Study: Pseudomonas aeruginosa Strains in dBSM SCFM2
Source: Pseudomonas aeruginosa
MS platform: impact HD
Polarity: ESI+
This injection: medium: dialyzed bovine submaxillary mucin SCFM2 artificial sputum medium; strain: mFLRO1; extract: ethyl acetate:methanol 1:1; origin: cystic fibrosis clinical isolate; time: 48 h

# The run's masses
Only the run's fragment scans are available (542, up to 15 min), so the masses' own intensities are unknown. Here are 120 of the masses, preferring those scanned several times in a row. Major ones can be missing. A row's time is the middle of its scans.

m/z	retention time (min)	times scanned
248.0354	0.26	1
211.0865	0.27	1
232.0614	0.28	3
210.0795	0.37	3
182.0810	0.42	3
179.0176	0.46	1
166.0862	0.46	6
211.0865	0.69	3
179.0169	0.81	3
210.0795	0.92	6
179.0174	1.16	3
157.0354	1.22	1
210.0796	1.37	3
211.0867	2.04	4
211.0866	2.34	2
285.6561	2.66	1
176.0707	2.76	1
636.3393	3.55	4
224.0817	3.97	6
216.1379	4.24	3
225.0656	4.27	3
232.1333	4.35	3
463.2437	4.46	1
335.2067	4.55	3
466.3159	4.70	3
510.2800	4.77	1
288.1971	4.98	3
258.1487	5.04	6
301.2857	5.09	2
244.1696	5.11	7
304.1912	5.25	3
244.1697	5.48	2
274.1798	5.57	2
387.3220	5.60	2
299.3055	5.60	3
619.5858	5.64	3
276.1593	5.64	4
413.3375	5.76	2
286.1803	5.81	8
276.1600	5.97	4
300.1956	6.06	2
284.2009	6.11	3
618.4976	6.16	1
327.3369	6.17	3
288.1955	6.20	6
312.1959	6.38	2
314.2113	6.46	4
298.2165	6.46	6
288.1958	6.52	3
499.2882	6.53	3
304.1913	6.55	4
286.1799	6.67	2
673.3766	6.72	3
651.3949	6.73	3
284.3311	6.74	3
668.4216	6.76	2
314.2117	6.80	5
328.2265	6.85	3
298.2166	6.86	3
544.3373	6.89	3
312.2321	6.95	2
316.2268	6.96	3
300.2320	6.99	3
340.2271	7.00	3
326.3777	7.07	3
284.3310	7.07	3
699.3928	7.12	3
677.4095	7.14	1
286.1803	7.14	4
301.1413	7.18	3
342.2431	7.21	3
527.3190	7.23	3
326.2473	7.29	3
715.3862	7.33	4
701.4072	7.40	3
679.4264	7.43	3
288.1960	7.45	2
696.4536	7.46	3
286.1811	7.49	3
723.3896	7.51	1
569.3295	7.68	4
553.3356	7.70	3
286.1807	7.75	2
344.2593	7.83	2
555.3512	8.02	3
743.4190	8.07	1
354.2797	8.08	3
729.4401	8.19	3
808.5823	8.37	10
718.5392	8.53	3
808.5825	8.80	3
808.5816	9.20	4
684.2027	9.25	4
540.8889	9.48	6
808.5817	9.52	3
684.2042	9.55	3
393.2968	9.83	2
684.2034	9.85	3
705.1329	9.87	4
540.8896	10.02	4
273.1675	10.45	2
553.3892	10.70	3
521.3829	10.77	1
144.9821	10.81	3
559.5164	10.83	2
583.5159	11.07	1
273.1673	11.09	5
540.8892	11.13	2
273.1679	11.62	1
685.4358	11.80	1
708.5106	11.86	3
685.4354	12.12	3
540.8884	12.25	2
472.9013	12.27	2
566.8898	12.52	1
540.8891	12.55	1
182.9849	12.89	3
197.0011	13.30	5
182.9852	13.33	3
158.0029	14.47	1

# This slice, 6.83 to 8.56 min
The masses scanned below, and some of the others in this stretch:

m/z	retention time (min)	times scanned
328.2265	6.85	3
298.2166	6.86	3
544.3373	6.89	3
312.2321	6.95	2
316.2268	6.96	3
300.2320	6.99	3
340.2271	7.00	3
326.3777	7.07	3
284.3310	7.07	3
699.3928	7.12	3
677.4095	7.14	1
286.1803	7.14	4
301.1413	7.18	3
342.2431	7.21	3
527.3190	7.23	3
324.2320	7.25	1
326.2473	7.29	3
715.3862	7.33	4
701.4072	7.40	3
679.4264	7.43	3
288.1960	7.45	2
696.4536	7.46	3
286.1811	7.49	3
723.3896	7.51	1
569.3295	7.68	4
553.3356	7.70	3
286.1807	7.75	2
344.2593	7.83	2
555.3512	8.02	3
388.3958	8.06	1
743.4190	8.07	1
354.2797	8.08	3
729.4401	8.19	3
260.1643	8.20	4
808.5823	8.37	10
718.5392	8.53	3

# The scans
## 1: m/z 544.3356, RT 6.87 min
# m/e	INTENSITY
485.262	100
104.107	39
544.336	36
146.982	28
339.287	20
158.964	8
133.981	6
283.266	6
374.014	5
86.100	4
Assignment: Level 3: C26H52NO7P | [M+Na]+ | LPC 18:1 or isomer. Double-bond position and branching are not determined.
Assigned peaks:
544.336 precursor
485.262 C23H43NaO7P+ loss of C3H9N
339.287 C19H40NaO3+
146.982 C2H5NaO4P+
104.107 C5H14NO+

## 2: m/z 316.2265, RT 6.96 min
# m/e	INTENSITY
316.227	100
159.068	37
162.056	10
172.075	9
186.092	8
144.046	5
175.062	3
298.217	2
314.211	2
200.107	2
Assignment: Ion C20H30NO2+, likely [M+H]+ of C20H29NO2; structure open. (p = 0.98). Likely class: Quinolines and derivatives.
Assigned peaks:
316.227 precursor
298.217 C20H28NO+ loss of H2O
200.107 C13H14NO+ loss of C7H16O
172.075 C11H10NO+ loss of C9H20O
162.056 C9H8NO2+ loss of C11H22
159.068 C10H9NO+•
Candidates for C20H29NO2 [M+H]+, with the chance of each:
CCCCCCCCCCCc1cc(O)c2ccccc2[n+]1[O-] (in silico) (0.13)
none of these (0.87)

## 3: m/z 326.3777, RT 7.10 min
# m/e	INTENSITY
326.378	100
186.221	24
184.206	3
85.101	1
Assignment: [M]+ of C22H48N: Didecyl-dimethylammonium, CCCCCCCCCC[N+](C)(C)CCCCCCCCCC, or an isomer much like it. (p = 0.95). Likely class: Organonitrogen compounds.
Assigned peaks:
326.378 precursor
186.221 C12H28N+ loss of C10H20
184.206 C12H26N+ loss of C10H22

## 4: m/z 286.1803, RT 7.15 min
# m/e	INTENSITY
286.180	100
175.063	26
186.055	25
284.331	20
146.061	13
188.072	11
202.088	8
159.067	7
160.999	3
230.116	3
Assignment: Ion C18H24NO2+, likely [M+H]+ of C18H23NO2; structure open. (p = 0.94). Likely class: Quinolines and derivatives.
Assigned peaks:
286.180 precursor
186.055 C11H8NO2+ loss of C7H16
175.063 C10H9NO2+•
159.067 C10H9NO+•
146.061 C9H8NO+ loss of C9H16O
Candidates for C18H23NO2 [M+H]+, with the chance of each:
1-hydroxy-2-(non-1-en-1-yl)quinolin-4-one, CCCCCCCC=Cc1cc(=O)c2ccccc2n1O (0.25)
CCCCCCCC=Cc1[nH]c2ccccc2c(=O)c1O (in silico) (0.09)
none of these (0.66)

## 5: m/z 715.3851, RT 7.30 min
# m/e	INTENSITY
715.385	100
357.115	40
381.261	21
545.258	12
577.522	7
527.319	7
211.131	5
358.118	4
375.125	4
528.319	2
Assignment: Ion C34H60NaO14+, likely [M+Na]+ of C34H60O14; structure open. (p = 0.99). Likely class: Fatty Acyls.
Assigned peaks:
715.385 precursor
381.261 C20H38NaO5+
375.125 C14H24NaO10+
357.115 C14H22NaO9+
211.131 C10H20NaO3+
Candidates for C34H60O14 [M+Na]+, with the chance of each:
CCCCCCCC(CC(=O)O)OC(=O)CC(CCCCCCC)OC1OC(C)C(O)C(O)C1OC1OC(C)C(O)C(OC(C)=O)C1O (in silico) (0.13)
CCCCCCCC(CC(=O)O)OC(=O)CC(CCCCCCC)OC1OC(C)C(O)C(O)C1OC1OC(C)C(OC(C)=O)C(O)C1O (in silico) (0.04)
CCCCCCCC(CC(=O)O)OC(=O)CC(CCCCCCC)OC1OC(C)C(O)C(O)C1OC1OC(C)C(O)C(O)C1OC(C)=O (in silico) (0.03)
none of these (0.80)

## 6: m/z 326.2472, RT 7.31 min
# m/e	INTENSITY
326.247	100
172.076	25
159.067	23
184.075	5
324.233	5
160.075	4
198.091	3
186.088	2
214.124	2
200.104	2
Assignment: Ion C22H32NO+, likely [M+H]+ of C22H31NO; structure open. (p = 0.95). Likely class: Quinolines and derivatives.
Assigned peaks:
326.247 precursor
198.091 C13H12NO+ loss of C9H20
184.075 C12H10NO+ loss of C10H22
172.076 C11H10NO+ loss of C11H22
160.075 C10H10NO+ loss of C12H22
159.067 C10H9NO+•

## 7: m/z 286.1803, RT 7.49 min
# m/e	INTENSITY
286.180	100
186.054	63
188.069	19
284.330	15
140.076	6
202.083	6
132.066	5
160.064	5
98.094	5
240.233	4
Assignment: Best ion formula, uncertain: C18H24NO2+. (p = 0.58).
Assigned peaks:
286.180 precursor
188.069 C11H10NO2+ loss of C7H14
186.054 C11H8NO2+ loss of C7H16
Candidates for C18H23NO2 [M+H]+, with the chance of each:
1-hydroxy-2-(non-1-en-1-yl)quinolin-4-one, CCCCCCCC=Cc1cc(=O)c2ccccc2n1O (0.16)
CC1(C)CC(=Cc2nc3cc(O)ccc3o2)CC(C)(C)C1 (0.04)
none of these (0.80)

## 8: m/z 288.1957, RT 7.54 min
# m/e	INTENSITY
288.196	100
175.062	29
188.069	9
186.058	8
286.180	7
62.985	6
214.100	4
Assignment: Composition C18H26NO2+; not identified further.

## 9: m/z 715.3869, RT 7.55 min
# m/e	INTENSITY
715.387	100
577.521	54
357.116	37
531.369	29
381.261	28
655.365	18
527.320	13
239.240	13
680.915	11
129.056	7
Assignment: Best ion formula, uncertain: C34H60NaO14+. (p = 0.76).
Assigned peaks:
715.387 precursor
655.365 C32H56NaO12+ loss of C2H4O2
531.369 C32H51O6+
381.261 C20H38NaO5+
357.116 C14H22NaO9+

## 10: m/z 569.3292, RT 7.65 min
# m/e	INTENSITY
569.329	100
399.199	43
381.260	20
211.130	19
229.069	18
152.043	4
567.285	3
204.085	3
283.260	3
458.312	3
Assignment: Ion C28H50NaO10+, likely [M+Na]+ of C28H50O10; structure open. (p = 0.97). Likely class: Fatty Acyls.
Assigned peaks:
569.329 precursor
399.199 C18H32NaO8+ loss of C10H18O2
381.260 C20H38NaO5+ loss of C8H12O5
229.069 C8H14NaO6+
211.130 C10H20NaO3+
Candidates for C28H50O10 [M+Na]+, with the chance of each:
CCCCCCCC(CC(=O)O)OC(=O)CC(CCCCCCC)OC1OC(C)C(O)C(OC(C)=O)C1O (in silico) (0.13)
CCCCCCCC(CC(=O)O)OC(=O)CC(CCCCCCC)OC1OC(C)C(O)C(O)C1OC(C)=O (in silico) (0.06)
CCCCCCCC(CC(=O)O)OC(=O)CC(CCCCCCC)OC1OC(C)C(OC(C)=O)C(O)C1O (in silico) (0.04)
none of these (0.77)

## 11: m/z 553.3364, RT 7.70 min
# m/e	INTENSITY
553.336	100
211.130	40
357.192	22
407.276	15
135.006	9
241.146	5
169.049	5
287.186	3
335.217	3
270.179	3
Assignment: Ion C28H50NaO9+, likely [M+Na]+ of C28H50O9; structure open. (p = 0.94). Likely class: Fatty Acyls.
Assigned peaks:
553.336 precursor
407.276 C22H40NaO5+ loss of C6H10O4
335.217 C18H32NaO4+
287.186 C15H27O5+
211.130 C10H20NaO3+
169.049 C8H9O4+
135.006 C5H4NaO3+
Candidates for C28H50O9 [M+Na]+, with the chance of each:
CCCCCCC=CCC(CC(=O)OC(CCCCCCC)CC(=O)O)OC1OC(C)C(O)C(O)C1O (0.12)
CCCCCCCC=CC(CC(=O)O)OC(=O)CC(CCCCCCC)OC1OC(C)C(O)C(O)C1O (in silico) (0.11)
none of these (0.77)

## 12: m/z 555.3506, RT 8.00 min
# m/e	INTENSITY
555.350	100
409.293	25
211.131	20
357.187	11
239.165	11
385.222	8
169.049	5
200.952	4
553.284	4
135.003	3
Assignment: Tentatively CCCCCCCCCC(CC(=O)O)OC(=O)CC(CCCCCCC)OC1OC(C)C(O)C(O)C1O or a related isomer (C28H52O9, [M+Na]+). (p = 0.52). Likely class: Fatty Acyls.
Assigned peaks:
555.350 precursor
409.293 C22H42NaO5+ loss of C6H10O4
385.222 C20H33O7+
357.187 C16H30NaO7+ loss of C12H22O2
239.165 C14H23O3+
211.131 C10H20NaO3+
169.049 C8H9O4+
Candidates for C28H52O9 [M+Na]+, with the chance of each:
CCCCCCCCCC(CC(=O)O)OC(=O)CC(CCCCCCC)OC1OC(C)C(O)C(O)C1O (0.40)
CCCCCCCCCC(CC(=O)OC(CCCCCCC)CC(=O)O)OC1OC(C)C(O)C(O)C1O (0.15)
none of these (0.45)

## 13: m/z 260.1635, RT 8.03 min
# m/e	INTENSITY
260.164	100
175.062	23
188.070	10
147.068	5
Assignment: Tentatively 2-heptyl-3-hydroxy-4(1H)-Quinolone, CCCCCCCc1nc2ccccc2c(O)c1O or a related isomer (C16H21NO2, [M+H]+). (p = 0.58). Likely class: Quinolines and derivatives.
Assigned peaks:
260.164 precursor
188.070 C11H10NO2+ loss of C5H12
175.062 C10H9NO2+•
147.068 C9H9NO+•
Candidates for C16H21NO2 [M+H]+, with the chance of each:
2-heptyl-3-hydroxy-4(1H)-Quinolone, CCCCCCCc1nc2ccccc2c(O)c1O (0.32)
2-heptan-2-yl-3-hydroxy-1H-quinolin-4-one, CCCCCC(C)c1[nH]c2ccccc2c(=O)c1O (0.05)
none of these (0.63)

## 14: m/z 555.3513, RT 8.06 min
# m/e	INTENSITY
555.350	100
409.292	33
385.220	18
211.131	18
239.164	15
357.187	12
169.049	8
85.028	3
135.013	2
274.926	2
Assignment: Tentatively CCCCCCCCCC(CC(=O)O)OC(=O)CC(CCCCCCC)OC1OC(C)C(O)C(O)C1O or a related isomer (C28H52O9, [M+Na]+). (p = 0.52). Likely class: Fatty Acyls.
Assigned peaks:
555.350 precursor
409.292 C22H42NaO5+ loss of C6H10O4
385.220 C18H34NaO7+ loss of C10H18O2
357.187 C16H30NaO7+ loss of C12H22O2
239.164 C14H23O3+
211.131 C10H20NaO3+
169.049 C8H9O4+
85.028 C4H5O2+
Candidates for C28H52O9 [M+Na]+, with the chance of each:
CCCCCCCCCC(CC(=O)O)OC(=O)CC(CCCCCCC)OC1OC(C)C(O)C(O)C1O (0.40)
CCCCCCCCCC(CC(=O)OC(CCCCCCC)CC(=O)O)OC1OC(C)C(O)C(O)C1O (0.15)
none of these (0.45)

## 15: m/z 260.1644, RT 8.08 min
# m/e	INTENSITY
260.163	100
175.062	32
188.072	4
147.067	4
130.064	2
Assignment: Tentatively 2-heptyl-3-hydroxy-4(1H)-Quinolone, CCCCCCCc1nc2ccccc2c(O)c1O or a related isomer (C16H21NO2, [M+H]+). (p = 0.58). Likely class: Quinolines and derivatives.
Assigned peaks:
260.163 precursor
175.062 C10H9NO2+•
147.067 C9H9NO+•
Candidates for C16H21NO2 [M+H]+, with the chance of each:
2-heptyl-3-hydroxy-4(1H)-Quinolone, CCCCCCCc1nc2ccccc2c(O)c1O (0.32)
2-heptan-2-yl-3-hydroxy-1H-quinolin-4-one, CCCCCC(C)c1[nH]c2ccccc2c(=O)c1O (0.05)
none of these (0.63)

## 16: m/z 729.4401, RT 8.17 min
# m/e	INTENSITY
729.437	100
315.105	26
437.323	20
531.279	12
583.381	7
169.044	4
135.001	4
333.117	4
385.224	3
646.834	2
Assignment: Ion C36H66NaO13+, likely [M+Na]+ of C36H66O13; structure open. (p = 0.84).
Assigned peaks:
729.437 precursor
583.381 C30H56NaO9+ loss of C6H10O4
437.323 C24H46NaO5+
333.117 C14H21O9+
315.105 C12H20NaO8+
Candidates for C36H66O13 [M+Na]+, with the chance of each:
CCCCCCCCCC(CC(=O)O)OC(=O)CC(CCCCCCCCC)OC1OC(C)C(O)C(O)C1OC1OC(C)C(O)C(O)C1O (0.48)
none of these (0.52)

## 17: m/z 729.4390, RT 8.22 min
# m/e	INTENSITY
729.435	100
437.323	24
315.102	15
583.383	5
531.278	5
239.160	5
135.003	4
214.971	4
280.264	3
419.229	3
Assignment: Ion C36H66NaO13+, likely [M+Na]+ of C36H66O13; structure open. (p = 0.81).
Assigned peaks:
729.435 precursor
437.323 C24H46NaO5+
Candidates for C36H66O13 [M+Na]+, with the chance of each:
CCCCCCCCCC(CC(=O)O)OC(=O)CC(CCCCCCCCC)OC1OC(C)C(O)C(O)C1OC1OC(C)C(O)C(O)C1O (0.48)
none of these (0.52)

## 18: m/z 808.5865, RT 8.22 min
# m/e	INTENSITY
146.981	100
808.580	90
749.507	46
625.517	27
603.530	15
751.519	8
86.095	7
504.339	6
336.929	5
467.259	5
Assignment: Best ion formula, uncertain: C44H84NNaO8P+. (p = 0.64). Likely class: Glycerophospholipids.
Assigned peaks:
808.580 precursor
749.507 C41H75NaO8P+ loss of C3H9N
603.530 C37H72NaO4+
146.981 C2H5NaO4P+

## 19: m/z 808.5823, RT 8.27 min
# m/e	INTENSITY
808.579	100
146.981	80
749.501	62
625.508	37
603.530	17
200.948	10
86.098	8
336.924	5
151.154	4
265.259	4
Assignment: Best ion formula, uncertain: C44H84NNaO8P+. A better scan would help confirm this. (p = 0.89).
Assigned peaks:
808.579 precursor
603.530 C37H72NaO4+
146.981 C2H5NaO4P+

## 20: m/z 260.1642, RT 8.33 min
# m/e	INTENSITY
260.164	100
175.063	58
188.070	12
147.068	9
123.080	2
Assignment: Tentatively 2-heptyl-3-hydroxy-4(1H)-Quinolone, CCCCCCCc1nc2ccccc2c(O)c1O or a related isomer (C16H21NO2, [M+H]+). (p = 0.58). Likely class: Quinolines and derivatives.
Assigned peaks:
260.164 precursor
188.070 C11H10NO2+ loss of C5H12
175.063 C10H9NO2+•
147.068 C9H9NO+•
123.080 C8H11O+ loss of C8H11NO
Candidates for C16H21NO2 [M+H]+, with the chance of each:
2-heptyl-3-hydroxy-4(1H)-Quinolone, CCCCCCCc1nc2ccccc2c(O)c1O (0.32)
2-heptan-2-yl-3-hydroxy-1H-quinolin-4-one, CCCCCC(C)c1[nH]c2ccccc2c(=O)c1O (0.05)
none of these (0.63)

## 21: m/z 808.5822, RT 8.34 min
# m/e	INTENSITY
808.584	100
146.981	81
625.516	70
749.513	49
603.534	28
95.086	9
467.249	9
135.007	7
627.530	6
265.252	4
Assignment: Best ion formula, uncertain: C44H84NNaO8P+. (p = 0.64).
Assigned peaks:
808.584 precursor
627.530 C39H72NaO4+ loss of C5H12NO4P
603.534 C39H71O4+
265.252 C18H33O+
146.981 C2H5NaO4P+
95.086 C7H11+

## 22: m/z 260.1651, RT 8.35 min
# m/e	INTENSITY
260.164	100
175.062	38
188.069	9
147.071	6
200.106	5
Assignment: Tentatively 2-heptyl-3-hydroxy-4(1H)-Quinolone, CCCCCCCc1nc2ccccc2c(O)c1O or a related isomer (C16H21NO2, [M+H]+). (p = 0.58).
Assigned peaks:
260.164 precursor
200.106 C13H14NO+ loss of C3H8O
175.062 C10H9NO2+•
Candidates for C16H21NO2 [M+H]+, with the chance of each:
2-heptyl-3-hydroxy-4(1H)-Quinolone, CCCCCCCc1nc2ccccc2c(O)c1O (0.32)
2-heptan-2-yl-3-hydroxy-1H-quinolin-4-one, CCCCCC(C)c1[nH]c2ccccc2c(=O)c1O (0.05)
none of these (0.63)

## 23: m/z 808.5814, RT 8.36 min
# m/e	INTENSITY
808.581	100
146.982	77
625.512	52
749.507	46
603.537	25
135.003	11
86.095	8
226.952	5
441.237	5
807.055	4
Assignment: Best ion formula, uncertain: C44H84NNaO8P+. (p = 0.64). Likely class: Glycerophospholipids.
Assigned peaks:
808.581 precursor
749.507 C41H75NaO8P+ loss of C3H9N
603.537 C42H69NO+•
441.237 C21H39NaO6P+
146.982 C2H5NaO4P+

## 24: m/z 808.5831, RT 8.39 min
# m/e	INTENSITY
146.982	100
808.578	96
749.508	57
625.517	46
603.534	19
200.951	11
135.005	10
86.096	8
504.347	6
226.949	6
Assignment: Best ion formula, uncertain: C44H84NNaO8P+. (p = 0.64). Likely class: Glycerophospholipids.
Assigned peaks:
808.578 precursor
749.508 C41H75NaO8P+ loss of C3H9N
603.534 C39H71O4+
146.982 C2H5NaO4P+
135.005 C5H4NaO3+
86.096 C5H12N+

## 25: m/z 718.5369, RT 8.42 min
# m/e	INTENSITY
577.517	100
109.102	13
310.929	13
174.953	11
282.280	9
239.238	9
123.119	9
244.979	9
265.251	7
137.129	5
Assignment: Lipid: PE 34:1 (C39H76NO8P, [M+H]+).
Assigned peaks:
577.517 C37H69O4+ loss of C2H8NO4P
109.102 C8H13+

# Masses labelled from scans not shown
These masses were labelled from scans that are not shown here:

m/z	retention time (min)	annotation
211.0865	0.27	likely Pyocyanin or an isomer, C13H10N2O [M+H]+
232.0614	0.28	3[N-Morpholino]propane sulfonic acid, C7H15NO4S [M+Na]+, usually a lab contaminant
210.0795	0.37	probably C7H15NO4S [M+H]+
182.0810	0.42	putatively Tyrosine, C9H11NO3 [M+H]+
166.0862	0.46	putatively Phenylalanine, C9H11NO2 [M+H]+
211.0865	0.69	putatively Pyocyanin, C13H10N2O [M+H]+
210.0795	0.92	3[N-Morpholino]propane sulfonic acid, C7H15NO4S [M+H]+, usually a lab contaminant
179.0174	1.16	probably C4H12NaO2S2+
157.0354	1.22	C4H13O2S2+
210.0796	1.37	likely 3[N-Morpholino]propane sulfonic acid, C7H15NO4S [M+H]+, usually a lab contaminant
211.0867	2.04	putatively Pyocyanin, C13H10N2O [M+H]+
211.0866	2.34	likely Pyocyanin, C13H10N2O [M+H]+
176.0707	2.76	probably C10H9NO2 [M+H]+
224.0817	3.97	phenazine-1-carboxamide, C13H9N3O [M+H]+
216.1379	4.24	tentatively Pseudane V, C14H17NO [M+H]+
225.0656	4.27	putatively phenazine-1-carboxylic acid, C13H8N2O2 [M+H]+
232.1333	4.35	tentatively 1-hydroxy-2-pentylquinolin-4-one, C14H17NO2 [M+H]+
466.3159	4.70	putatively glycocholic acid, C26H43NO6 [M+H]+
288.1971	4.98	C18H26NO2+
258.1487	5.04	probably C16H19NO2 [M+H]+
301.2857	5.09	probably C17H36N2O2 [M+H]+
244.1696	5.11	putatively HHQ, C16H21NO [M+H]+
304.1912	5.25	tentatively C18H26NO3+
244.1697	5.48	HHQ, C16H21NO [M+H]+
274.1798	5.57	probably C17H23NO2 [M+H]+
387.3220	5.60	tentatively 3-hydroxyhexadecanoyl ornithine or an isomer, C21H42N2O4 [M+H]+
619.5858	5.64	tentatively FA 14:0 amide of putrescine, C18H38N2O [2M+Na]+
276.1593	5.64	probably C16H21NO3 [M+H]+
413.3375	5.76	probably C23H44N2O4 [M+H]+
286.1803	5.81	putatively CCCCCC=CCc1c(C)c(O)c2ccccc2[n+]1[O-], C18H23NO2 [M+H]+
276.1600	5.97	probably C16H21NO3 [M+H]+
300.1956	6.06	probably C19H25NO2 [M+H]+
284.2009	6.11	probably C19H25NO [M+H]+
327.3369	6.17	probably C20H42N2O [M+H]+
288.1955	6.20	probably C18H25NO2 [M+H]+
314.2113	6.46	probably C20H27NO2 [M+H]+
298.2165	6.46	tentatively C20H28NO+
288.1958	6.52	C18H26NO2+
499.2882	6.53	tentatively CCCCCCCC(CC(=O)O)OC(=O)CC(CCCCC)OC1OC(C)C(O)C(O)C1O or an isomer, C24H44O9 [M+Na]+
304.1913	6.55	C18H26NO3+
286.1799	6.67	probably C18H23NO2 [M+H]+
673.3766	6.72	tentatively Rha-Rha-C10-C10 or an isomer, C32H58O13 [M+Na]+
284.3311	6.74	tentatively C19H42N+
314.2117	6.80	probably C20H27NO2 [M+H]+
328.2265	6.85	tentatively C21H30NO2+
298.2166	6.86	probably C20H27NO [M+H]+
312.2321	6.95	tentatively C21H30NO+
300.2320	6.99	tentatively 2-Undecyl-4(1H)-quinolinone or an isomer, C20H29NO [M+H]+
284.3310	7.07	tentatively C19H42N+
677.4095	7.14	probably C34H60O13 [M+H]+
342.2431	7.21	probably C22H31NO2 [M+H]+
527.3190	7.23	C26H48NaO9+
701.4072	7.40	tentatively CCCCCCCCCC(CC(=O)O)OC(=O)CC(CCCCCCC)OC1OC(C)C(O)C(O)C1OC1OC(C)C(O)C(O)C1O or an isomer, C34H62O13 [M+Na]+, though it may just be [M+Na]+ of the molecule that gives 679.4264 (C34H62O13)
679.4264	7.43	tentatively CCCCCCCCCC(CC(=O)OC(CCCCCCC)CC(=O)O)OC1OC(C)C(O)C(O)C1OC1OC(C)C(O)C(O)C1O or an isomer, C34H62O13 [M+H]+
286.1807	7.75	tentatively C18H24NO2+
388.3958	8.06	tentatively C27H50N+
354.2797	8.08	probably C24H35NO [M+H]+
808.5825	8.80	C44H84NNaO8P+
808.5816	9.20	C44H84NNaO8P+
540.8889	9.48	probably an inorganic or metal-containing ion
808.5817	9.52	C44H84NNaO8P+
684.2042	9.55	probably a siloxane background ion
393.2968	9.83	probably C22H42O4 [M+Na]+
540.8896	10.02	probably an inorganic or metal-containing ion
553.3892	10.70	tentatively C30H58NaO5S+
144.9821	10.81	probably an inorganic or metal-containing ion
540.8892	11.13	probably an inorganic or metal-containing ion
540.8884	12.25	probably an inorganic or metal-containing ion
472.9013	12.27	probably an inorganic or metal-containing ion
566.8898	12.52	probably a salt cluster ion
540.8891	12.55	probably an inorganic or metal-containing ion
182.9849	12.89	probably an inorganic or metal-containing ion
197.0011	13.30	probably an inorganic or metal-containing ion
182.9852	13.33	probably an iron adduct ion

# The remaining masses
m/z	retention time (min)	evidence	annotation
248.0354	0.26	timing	probably [M+K]+ of the molecule that gives 232.0614 (3[N-Morpholino]propane sulfonic acid), usually a lab contaminant
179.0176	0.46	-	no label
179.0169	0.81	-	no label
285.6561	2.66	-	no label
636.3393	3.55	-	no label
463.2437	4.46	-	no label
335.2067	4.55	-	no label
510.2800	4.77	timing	probably [M+2Na-H]+ of the molecule that gives 466.3159 (putatively glycocholic acid)
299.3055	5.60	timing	probably [M+H]+ of the molecule that gives 619.5858 (tentatively FA 14:0 amide of putrescine)
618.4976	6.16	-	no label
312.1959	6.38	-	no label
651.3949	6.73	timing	probably [M+H]+ of the molecule that gives 673.3766 (tentatively Rha-Rha-C10-C10 or an isomer)
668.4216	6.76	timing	probably [M+NH4]+ of the molecule that gives 673.3766 (tentatively Rha-Rha-C10-C10 or an isomer)
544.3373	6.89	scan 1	tentatively LPC 18:1 or an isomer, C26H52NO7P [M+Na]+
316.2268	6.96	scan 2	probably C20H29NO2 [M+H]+
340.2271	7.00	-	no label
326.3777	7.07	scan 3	Didecyl-dimethylammonium or an isomer, C22H48N [M]+, usually a lab contaminant
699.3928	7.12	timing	probably [M+Na]+ of the molecule that gives 677.4095 (C34H60O13)
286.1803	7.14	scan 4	probably C18H23NO2 [M+H]+
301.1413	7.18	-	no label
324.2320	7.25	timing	probably [M+H-H2O]+ of the molecule that gives 342.2431 (C22H31NO2)
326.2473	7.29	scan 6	probably C22H31NO [M+H]+
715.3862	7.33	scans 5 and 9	probably C34H60O14 [M+Na]+
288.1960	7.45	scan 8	probably C18H26NO2+
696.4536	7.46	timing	probably [M+NH4]+ of the molecule that gives 679.4264 (C34H62O13)
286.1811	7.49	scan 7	tentatively C18H24NO2+
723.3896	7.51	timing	probably [M+2Na-H]+ of the molecule that gives 679.4264 (C34H62O13)
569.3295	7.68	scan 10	probably C28H50O10 [M+Na]+
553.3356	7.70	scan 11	probably C28H50O9 [M+Na]+
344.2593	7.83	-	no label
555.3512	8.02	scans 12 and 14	tentatively CCCCCCCCCC(CC(=O)O)OC(=O)CC(CCCCCCC)OC1OC(C)C(O)C(O)C1O or an isomer, C28H52O9 [M+Na]+
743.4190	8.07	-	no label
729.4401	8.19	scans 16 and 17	probably C36H66O13 [M+Na]+
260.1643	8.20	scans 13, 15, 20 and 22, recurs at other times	tentatively 2-heptyl-3-hydroxy-4(1H)-Quinolone or an isomer, C16H21NO2 [M+H]+ (perhaps background, or a peak's tail)
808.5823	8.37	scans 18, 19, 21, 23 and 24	tentatively C44H84NNaO8P+
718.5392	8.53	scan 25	PE 34:1, C39H76NO8P [M+H]+
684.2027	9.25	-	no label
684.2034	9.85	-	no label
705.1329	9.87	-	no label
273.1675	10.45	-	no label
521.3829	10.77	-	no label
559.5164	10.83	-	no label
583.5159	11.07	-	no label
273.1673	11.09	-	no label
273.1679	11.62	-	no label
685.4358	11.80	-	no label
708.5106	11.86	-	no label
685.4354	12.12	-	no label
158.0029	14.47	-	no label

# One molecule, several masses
- At 0.28 min, 2 masses probably come from one molecule, 3[N-Morpholino]propane sulfonic acid (C7H15NO4S), usually a lab contaminant: 232.0614 [M+Na]+ and 248.0354 [M+K]+.
- At 4.70 min, 2 masses probably come from one molecule, putatively glycocholic acid (C26H43NO6): 466.3159 [M+H]+ and 510.2800 [M+2Na-H]+.
- At 5.64 min, 2 masses probably come from one molecule, tentatively FA 14:0 amide of putrescine (C18H38N2O): 619.5858 [2M+Na]+ and 299.3055 [M+H]+.
- At 6.72 min, 3 masses probably come from one molecule, tentatively Rha-Rha-C10-C10 or an isomer (C32H58O13): 673.3766 [M+Na]+, 651.3949 [M+H]+ and 668.4216 [M+NH4]+.
- At 7.14 min, 2 masses probably come from one molecule, C34H60O13: 677.4095 [M+H]+ and 699.3928 [M+Na]+.
- At 7.21 min, 2 masses probably come from one molecule, C22H31NO2: 342.2431 [M+H]+ and 324.2320 [M+H-H2O]+.
- At 7.43 min, 3 masses probably come from one molecule, tentatively CCCCCCCCCC(CC(=O)OC(CCCCCCC)CC(=O)O)OC1OC(C)C(O)C(O)C1OC1OC(C)C(O)C(O)C1O or an isomer (C34H62O13): 679.4264 [M+H]+, 696.4536 [M+NH4]+ and 723.3896 [M+2Na-H]+.